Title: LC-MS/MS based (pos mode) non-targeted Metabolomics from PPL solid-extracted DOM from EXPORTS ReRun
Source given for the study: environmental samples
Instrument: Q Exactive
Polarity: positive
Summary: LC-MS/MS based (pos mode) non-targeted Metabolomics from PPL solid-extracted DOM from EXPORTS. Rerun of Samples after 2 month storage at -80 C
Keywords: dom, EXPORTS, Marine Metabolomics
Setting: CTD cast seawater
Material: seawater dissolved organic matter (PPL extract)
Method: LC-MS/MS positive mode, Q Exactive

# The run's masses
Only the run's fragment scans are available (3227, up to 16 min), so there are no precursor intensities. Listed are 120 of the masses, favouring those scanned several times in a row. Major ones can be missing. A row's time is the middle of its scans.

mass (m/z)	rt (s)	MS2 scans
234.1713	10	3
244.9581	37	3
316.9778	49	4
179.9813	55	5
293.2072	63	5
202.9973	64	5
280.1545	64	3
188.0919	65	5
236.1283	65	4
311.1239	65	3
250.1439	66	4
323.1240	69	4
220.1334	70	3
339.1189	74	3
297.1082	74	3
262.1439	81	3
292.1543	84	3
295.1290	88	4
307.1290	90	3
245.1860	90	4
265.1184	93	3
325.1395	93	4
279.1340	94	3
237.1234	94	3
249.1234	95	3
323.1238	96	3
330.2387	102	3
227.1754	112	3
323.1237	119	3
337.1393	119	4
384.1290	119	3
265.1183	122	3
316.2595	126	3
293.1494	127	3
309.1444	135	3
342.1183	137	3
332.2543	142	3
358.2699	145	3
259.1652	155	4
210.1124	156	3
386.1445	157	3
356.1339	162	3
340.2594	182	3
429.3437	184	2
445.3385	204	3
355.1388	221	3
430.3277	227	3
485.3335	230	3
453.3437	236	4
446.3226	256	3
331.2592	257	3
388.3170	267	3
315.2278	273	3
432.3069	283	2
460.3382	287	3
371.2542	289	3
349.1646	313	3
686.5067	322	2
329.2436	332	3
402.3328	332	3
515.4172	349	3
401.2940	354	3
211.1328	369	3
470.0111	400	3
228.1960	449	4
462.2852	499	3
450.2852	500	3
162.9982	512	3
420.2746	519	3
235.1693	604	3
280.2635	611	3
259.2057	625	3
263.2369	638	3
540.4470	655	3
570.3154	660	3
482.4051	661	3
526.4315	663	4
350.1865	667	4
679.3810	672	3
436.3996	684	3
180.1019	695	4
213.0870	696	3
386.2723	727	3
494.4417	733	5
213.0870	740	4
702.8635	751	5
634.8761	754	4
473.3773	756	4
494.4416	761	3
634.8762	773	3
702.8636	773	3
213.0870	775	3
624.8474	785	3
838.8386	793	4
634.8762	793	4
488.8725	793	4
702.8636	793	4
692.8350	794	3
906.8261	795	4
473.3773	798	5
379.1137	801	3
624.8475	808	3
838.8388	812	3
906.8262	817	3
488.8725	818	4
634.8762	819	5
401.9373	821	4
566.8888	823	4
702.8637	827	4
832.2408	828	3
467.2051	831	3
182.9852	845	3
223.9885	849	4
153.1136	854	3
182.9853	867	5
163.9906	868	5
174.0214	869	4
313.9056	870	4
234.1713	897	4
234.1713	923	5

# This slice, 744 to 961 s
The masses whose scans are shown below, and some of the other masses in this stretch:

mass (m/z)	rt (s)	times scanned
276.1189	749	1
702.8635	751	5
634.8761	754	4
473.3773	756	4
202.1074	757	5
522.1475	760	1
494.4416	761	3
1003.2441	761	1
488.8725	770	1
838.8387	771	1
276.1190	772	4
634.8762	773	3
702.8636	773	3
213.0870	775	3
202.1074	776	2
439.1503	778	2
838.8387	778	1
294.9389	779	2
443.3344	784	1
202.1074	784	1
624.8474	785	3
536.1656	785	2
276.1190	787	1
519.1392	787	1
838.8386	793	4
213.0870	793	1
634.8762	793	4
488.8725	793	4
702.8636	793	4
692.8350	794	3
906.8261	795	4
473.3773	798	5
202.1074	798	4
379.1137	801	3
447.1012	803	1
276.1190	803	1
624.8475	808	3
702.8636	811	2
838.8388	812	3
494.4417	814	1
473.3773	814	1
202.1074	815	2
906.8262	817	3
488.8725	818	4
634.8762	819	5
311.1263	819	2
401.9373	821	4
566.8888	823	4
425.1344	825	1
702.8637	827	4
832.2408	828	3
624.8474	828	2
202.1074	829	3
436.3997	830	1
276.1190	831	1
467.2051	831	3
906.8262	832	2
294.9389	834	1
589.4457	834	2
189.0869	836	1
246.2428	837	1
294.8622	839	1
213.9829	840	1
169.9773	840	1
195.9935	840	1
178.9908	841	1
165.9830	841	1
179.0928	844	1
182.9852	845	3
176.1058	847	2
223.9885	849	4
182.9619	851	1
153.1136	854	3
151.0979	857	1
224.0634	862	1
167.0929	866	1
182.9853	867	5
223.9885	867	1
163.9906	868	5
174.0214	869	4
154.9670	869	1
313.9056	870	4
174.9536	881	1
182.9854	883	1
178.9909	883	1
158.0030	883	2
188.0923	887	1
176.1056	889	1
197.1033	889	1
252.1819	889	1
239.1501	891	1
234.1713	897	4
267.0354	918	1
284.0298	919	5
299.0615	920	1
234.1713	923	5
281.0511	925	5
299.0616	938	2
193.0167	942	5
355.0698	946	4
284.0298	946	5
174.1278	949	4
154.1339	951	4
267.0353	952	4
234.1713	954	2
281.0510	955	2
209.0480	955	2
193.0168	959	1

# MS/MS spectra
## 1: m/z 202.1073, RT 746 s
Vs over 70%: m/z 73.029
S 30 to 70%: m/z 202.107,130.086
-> The ion is C9H16NO4+.
Peak formulas, by exact mass:
- 202.107 precursor
- 130.086 C6H12NO2+ loss of C3H4O2
- 73.029 C3H5O2+

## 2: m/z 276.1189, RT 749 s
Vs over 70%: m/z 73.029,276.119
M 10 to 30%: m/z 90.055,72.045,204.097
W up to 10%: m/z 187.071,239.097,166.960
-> The ion is C10H18N3O6+.
Peak formulas, by exact mass:
- 276.119 precursor
- 187.071 C7H11N2O4+ loss of C3H7NO2
- 90.055 C3H8NO2+
- 73.029 C3H5O2+
- 72.045 C3H6NO+

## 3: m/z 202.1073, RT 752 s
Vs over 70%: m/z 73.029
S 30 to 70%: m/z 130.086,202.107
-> The ion is C9H16NO4+.
Peak formulas, by exact mass:
- 202.107 precursor
- 130.086 C6H12NO2+ loss of C3H4O2
- 73.029 C3H5O2+

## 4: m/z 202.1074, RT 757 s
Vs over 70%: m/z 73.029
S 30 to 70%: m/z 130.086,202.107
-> The ion is C9H16NO4+.
Peak formulas, by exact mass:
- 202.107 precursor
- 130.086 C6H12NO2+ loss of C3H4O2
- 73.029 C3H5O2+

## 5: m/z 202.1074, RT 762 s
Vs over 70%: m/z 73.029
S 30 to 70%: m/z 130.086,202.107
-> The ion is C9H16NO4+.
Peak formulas, by exact mass:
- 202.107 precursor
- 130.086 C6H12NO2+ loss of C3H4O2
- 73.029 C3H5O2+

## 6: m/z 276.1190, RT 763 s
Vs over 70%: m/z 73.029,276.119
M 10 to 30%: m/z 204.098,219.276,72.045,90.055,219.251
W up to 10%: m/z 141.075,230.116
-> The ion is C10H18N3O6+.
Peak formulas, by exact mass:
- 276.119 precursor
- 204.098 C7H14N3O4+ loss of C3H4O2
- 90.055 C3H8NO2+
- 73.029 C3H5O2+
- 72.045 C3H6NO+

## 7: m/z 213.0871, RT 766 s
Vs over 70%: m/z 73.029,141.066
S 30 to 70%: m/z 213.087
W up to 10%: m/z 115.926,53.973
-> The ion is C9H13N2O4+.
Peak formulas, by exact mass:
- 213.087 precursor
- 141.066 C6H9N2O2+ loss of C3H4O2
- 73.029 C3H5O2+

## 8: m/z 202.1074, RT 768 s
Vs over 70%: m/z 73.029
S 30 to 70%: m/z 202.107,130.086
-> The ion is C9H16NO4+.
Peak formulas, by exact mass:
- 202.107 precursor
- 130.086 C6H12NO2+ loss of C3H4O2
- 73.029 C3H5O2+

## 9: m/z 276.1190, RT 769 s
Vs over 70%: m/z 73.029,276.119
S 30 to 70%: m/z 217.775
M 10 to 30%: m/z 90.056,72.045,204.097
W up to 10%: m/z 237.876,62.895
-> The ion is C10H18N3O6+.
Peak formulas, by exact mass:
- 276.119 precursor
- 90.056 C3H8NO2+
- 73.029 C3H5O2+
- 72.045 C3H6NO+

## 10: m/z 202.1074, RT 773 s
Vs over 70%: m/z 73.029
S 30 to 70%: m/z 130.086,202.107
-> The ion is C9H16NO4+.
Peak formulas, by exact mass:
- 202.107 precursor
- 130.086 C6H12NO2+ loss of C3H4O2
- 73.029 C3H5O2+

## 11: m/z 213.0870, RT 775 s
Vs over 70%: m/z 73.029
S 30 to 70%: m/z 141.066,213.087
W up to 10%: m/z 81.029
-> Ion C9H13N2O4+, likely [M+H]+ of C9H12N2O4; structure open.
Peak formulas, by exact mass:
- 213.087 precursor
- 141.066 C6H9N2O2+ loss of C3H4O2
- 73.029 C3H5O2+

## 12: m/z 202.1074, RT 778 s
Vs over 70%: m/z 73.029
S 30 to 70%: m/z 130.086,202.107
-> The ion is C9H16NO4+.
Peak formulas, by exact mass:
- 202.107 precursor
- 130.086 C6H12NO2+ loss of C3H4O2
- 73.029 C3H5O2+

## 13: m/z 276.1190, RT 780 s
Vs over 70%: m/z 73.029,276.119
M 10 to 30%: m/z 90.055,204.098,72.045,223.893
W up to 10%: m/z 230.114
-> The ion is C10H18N3O6+.
Peak formulas, by exact mass:
- 276.119 precursor
- 230.114 C9H16N3O4+ loss of CH2O2
- 204.098 C7H14N3O4+ loss of C3H4O2
- 90.055 C3H8NO2+
- 73.029 C3H5O2+
- 72.045 C3H6NO+

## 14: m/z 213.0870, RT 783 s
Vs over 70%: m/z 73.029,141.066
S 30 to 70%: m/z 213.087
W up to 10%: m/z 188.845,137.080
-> Ion C9H13N2O4+, likely [M+H]+ of C9H12N2O4; structure open.
Peak formulas, by exact mass:
- 213.087 precursor
- 141.066 C6H9N2O2+ loss of C3H4O2
- 73.029 C3H5O2+

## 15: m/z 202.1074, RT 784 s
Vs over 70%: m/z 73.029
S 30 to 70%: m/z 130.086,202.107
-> The ion is C9H16NO4+. Class: Carboxylic acids and derivatives.
Peak formulas, by exact mass:
- 202.107 precursor
- 130.086 C6H12NO2+ loss of C3H4O2
- 73.029 C3H5O2+

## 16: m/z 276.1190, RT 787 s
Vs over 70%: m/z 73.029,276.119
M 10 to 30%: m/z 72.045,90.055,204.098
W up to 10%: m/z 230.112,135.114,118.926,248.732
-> The ion is C10H18N3O6+.
Peak formulas, by exact mass:
- 276.119 precursor
- 204.098 C7H14N3O4+ loss of C3H4O2
- 135.114 C5H15N2O2+
- 90.055 C3H8NO2+
- 73.029 C3H5O2+
- 72.045 C3H6NO+

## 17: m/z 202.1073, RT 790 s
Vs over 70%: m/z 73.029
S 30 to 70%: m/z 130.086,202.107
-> The ion is C9H16NO4+.
Peak formulas, by exact mass:
- 202.107 precursor
- 130.086 C6H12NO2+ loss of C3H4O2
- 73.029 C3H5O2+

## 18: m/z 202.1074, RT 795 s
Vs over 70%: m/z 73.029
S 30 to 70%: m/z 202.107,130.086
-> The ion is C9H16NO4+. Class: Carboxylic acids and derivatives.
Peak formulas, by exact mass:
- 202.107 precursor
- 130.086 C6H12NO2+ loss of C3H4O2
- 73.029 C3H5O2+

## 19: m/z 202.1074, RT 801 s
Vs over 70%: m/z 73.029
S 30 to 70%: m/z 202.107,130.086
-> The ion is C9H16NO4+.
Peak formulas, by exact mass:
- 202.107 precursor
- 130.086 C6H12NO2+ loss of C3H4O2
- 73.029 C3H5O2+

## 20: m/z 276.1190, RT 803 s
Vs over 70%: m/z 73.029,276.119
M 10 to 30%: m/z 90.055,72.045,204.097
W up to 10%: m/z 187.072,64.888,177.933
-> The ion is C10H18N3O6+.
Peak formulas, by exact mass:
- 276.119 precursor
- 187.072 C7H11N2O4+ loss of C3H7NO2
- 90.055 C3H8NO2+
- 73.029 C3H5O2+
- 72.045 C3H6NO+

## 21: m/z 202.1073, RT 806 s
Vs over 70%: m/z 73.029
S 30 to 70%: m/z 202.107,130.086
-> The ion is C9H16NO4+. Class: Carboxylic acids and derivatives.
Peak formulas, by exact mass:
- 202.107 precursor
- 130.086 C6H12NO2+ loss of C3H4O2
- 73.029 C3H5O2+

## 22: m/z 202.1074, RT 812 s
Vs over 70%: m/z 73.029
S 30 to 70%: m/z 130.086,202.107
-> The ion is C9H16NO4+.
Peak formulas, by exact mass:
- 202.107 precursor
- 130.086 C6H12NO2+ loss of C3H4O2
- 73.029 C3H5O2+

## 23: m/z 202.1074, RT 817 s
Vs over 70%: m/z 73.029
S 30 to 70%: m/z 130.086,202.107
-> The ion is C9H16NO4+.
Peak formulas, by exact mass:
- 202.107 precursor
- 130.086 C6H12NO2+ loss of C3H4O2
- 73.029 C3H5O2+

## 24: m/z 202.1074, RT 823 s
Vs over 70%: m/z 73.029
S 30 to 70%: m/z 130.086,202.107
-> The ion is C9H16NO4+.
Peak formulas, by exact mass:
- 202.107 precursor
- 130.086 C6H12NO2+ loss of C3H4O2
- 73.029 C3H5O2+

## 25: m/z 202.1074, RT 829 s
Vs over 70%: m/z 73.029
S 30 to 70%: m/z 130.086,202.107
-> The ion is C9H16NO4+. Class: Carboxylic acids and derivatives.
Peak formulas, by exact mass:
- 202.107 precursor
- 130.086 C6H12NO2+ loss of C3H4O2
- 73.029 C3H5O2+

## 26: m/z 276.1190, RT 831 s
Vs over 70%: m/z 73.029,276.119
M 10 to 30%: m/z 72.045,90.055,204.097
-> The ion is C10H18N3O6+.
Peak formulas, by exact mass:
- 276.119 precursor
- 90.055 C3H8NO2+
- 73.029 C3H5O2+
- 72.045 C3H6NO+

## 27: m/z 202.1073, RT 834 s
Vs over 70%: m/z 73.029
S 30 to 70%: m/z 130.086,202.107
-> The ion is C9H16NO4+.
Peak formulas, by exact mass:
- 202.107 precursor
- 130.086 C6H12NO2+ loss of C3H4O2
- 73.029 C3H5O2+

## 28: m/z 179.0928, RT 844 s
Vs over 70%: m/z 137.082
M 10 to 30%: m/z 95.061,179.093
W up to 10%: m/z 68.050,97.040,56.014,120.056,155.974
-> The ion is C8H11N4O+.
Peak formulas, by exact mass:
- 179.093 precursor
- 137.082 C6H9N4+ loss of C2H2O
- 120.056 C6H6N3+ loss of C2H5NO
- 97.040 C4H5N2O+ loss of C4H6N2
- 95.061 C5H7N2+ loss of C3H4N2O
- 68.050 C4H6N+
- 56.014 C2H2NO+

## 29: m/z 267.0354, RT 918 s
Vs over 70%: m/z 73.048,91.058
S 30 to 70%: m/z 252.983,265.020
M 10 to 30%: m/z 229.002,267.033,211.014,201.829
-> Reads as iron adduct ion (FeC8H19O4S+). This scan alone may not settle the call.

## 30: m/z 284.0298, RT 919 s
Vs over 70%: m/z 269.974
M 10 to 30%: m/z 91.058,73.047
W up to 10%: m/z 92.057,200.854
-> Reads as inorganic or metal-containing ion. This scan alone may not settle the call.

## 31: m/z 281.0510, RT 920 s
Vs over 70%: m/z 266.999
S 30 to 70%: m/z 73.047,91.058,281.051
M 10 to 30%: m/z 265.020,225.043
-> Reads as siloxane background ion.

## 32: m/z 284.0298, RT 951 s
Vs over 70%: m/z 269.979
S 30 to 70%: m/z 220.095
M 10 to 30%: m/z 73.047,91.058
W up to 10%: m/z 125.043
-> Reads as inorganic or metal-containing ion. This scan alone may not settle the call.

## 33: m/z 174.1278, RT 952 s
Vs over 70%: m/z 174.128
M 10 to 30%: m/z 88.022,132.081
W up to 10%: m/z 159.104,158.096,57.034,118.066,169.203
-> [M+H]+ of C12H15N; best candidate, uncertain: 2,2,4-Trimethyl-1,2-dihydroquinoline, CC1=CC(C)(C)Nc2ccccc21.
Ranked candidates for C12H15N [M+H]+:
- 2,2,4-Trimethyl-1,2-dihydroquinoline, CC1=CC(C)(C)Nc2ccccc21, p=0.69
- something else, p=0.31
Peak formulas, by exact mass:
- 174.128 precursor
- 159.104 C11H13N+•
- 158.096 C11H12N+ loss of CH4
- 132.081 C9H10N+ loss of C3H6
- 118.066 C8H8N+ loss of C4H8

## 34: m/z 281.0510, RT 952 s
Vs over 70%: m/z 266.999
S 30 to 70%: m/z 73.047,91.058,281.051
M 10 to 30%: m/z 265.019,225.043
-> Reads as siloxane background ion.

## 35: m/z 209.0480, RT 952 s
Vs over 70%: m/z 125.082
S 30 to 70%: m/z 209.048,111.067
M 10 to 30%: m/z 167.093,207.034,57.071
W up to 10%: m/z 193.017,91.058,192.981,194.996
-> Fragments with one fitting formula: 111.067 C4H7N4+, 57.071 C4H9+.

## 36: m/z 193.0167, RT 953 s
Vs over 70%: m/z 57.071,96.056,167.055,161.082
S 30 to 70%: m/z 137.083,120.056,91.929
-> Reads as magnesium adduct ion (MgC8H9O2S+). This scan alone may not settle the call.

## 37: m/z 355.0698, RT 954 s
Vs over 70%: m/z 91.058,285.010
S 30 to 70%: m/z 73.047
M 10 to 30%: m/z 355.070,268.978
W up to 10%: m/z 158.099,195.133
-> Reads as siloxane background ion.

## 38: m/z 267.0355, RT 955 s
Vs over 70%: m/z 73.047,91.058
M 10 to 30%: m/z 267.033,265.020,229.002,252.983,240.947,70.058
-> Reads as iron adduct ion (FeC8H19O4S+). This scan alone may not settle the call.

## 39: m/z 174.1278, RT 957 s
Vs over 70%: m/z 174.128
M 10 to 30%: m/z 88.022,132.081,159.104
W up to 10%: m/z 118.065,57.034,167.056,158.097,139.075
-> [M+H]+ of C12H15N; best candidate, uncertain: 2,2,4-Trimethyl-1,2-dihydroquinoline, CC1=CC(C)(C)Nc2ccccc21.

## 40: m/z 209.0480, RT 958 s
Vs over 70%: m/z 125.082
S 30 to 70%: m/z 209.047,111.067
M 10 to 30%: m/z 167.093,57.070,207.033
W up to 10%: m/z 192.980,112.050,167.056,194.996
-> Fragments with one fitting formula: 111.067 C4H7N4+, 57.070 C4H9+.

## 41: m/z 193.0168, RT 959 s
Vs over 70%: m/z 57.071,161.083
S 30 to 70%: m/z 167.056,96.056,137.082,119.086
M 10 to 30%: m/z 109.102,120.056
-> Reads as magnesium adduct ion (MgC8H9O2S+). This scan alone may not settle the call.

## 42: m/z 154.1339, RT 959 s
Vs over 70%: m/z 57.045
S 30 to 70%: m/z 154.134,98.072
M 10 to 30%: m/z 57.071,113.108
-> Ion C8H16N3+, likely [M+H]+ of C8H15N3; structure open.
Peak formulas, by exact mass:
- 154.134 precursor
- 113.108 C6H13N2+ loss of C2H3N
- 98.072 C4H8N3+ loss of C4H8
- 57.071 C4H9+ loss of C4H7N3
- 57.045 C2H5N2+ loss of C6H11N

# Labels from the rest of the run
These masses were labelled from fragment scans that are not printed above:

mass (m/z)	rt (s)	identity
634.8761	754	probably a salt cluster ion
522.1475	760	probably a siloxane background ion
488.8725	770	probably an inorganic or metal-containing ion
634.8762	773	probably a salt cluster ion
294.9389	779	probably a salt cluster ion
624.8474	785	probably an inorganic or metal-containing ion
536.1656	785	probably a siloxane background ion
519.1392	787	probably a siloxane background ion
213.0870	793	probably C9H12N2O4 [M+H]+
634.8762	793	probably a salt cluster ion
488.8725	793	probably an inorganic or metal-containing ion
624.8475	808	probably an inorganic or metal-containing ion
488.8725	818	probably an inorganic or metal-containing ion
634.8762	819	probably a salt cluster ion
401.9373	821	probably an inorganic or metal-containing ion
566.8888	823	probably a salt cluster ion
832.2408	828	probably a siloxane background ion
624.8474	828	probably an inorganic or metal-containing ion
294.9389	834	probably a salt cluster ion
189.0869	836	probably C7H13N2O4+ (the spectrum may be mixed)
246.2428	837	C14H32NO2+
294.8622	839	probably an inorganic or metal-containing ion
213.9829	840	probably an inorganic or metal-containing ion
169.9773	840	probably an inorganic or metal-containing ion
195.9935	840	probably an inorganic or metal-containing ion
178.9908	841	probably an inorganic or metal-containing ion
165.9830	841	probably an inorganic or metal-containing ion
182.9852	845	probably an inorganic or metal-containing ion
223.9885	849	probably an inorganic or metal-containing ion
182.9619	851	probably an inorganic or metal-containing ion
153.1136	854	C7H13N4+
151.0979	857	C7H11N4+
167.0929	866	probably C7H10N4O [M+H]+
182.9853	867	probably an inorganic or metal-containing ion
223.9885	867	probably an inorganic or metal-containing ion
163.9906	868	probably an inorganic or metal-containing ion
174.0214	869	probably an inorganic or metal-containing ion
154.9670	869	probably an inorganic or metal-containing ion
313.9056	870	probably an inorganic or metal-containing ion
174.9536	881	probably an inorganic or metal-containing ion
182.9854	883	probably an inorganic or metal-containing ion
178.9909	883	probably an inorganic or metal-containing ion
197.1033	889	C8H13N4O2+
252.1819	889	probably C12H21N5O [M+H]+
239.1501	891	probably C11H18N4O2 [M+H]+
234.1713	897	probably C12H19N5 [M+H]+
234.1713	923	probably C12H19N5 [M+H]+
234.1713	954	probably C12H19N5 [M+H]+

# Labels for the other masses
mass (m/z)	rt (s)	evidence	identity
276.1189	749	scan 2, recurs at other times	C10H18N3O6+ (perhaps background, or a peak's tail)
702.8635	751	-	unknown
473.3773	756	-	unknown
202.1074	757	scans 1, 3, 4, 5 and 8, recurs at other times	C9H16NO4+ (perhaps background, or a peak's tail)
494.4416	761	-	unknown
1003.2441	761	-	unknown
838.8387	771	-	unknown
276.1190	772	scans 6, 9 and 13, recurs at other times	C10H18N3O6+ (perhaps background, or a peak's tail)
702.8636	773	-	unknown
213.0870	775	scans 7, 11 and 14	probably C9H12N2O4 [M+H]+
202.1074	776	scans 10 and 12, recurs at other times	C9H16NO4+ (perhaps background, or a peak's tail)
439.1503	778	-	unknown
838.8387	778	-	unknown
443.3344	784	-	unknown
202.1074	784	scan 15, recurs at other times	C9H16NO4+ (perhaps background, or a peak's tail)
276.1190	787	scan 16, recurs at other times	C10H18N3O6+ (perhaps background, or a peak's tail)
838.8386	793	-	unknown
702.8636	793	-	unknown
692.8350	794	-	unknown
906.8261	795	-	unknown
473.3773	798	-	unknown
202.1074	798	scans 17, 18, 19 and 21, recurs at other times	C9H16NO4+ (perhaps background, or a peak's tail)
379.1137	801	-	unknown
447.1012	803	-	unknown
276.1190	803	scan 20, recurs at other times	C10H18N3O6+ (perhaps background, or a peak's tail)
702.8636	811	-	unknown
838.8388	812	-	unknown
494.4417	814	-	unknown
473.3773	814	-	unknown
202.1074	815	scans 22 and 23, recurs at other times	C9H16NO4+ (perhaps background, or a peak's tail)
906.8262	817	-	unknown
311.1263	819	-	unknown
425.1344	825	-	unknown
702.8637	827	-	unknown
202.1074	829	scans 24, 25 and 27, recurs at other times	C9H16NO4+ (perhaps background, or a peak's tail)
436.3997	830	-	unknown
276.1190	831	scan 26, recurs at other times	C10H18N3O6+ (perhaps background, or a peak's tail)
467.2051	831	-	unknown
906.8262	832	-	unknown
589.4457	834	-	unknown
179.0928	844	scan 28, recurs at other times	C8H11N4O+ (perhaps background, or a peak's tail)
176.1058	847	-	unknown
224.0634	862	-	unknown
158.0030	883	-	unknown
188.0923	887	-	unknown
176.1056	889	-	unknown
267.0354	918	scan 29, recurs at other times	probably an iron adduct ion (perhaps background, or a peak's tail)
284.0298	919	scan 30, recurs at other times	probably an inorganic or metal-containing ion (perhaps background, or a peak's tail)
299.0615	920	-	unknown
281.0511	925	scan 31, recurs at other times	probably a siloxane background ion (perhaps background, or a peak's tail)
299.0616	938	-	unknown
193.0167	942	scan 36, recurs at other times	probably a magnesium adduct ion (perhaps background, or a peak's tail)
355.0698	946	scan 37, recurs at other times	probably a siloxane background ion (perhaps background, or a peak's tail)
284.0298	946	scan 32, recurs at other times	probably an inorganic or metal-containing ion (perhaps background, or a peak's tail)
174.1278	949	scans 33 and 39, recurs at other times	tentatively 2,2,4-Trimethyl-1,2-dihydroquinoline, C12H15N [M+H]+, usually a lab contaminant (perhaps background, or a peak's tail)
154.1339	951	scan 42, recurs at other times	probably C8H15N3 [M+H]+ (perhaps background, or a peak's tail)
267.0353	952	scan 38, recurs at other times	probably an iron adduct ion (perhaps background, or a peak's tail)
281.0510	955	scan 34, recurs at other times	probably a siloxane background ion (perhaps background, or a peak's tail)
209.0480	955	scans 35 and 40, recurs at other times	unknown (perhaps background, or a peak's tail)
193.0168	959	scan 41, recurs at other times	probably a magnesium adduct ion (perhaps background, or a peak's tail)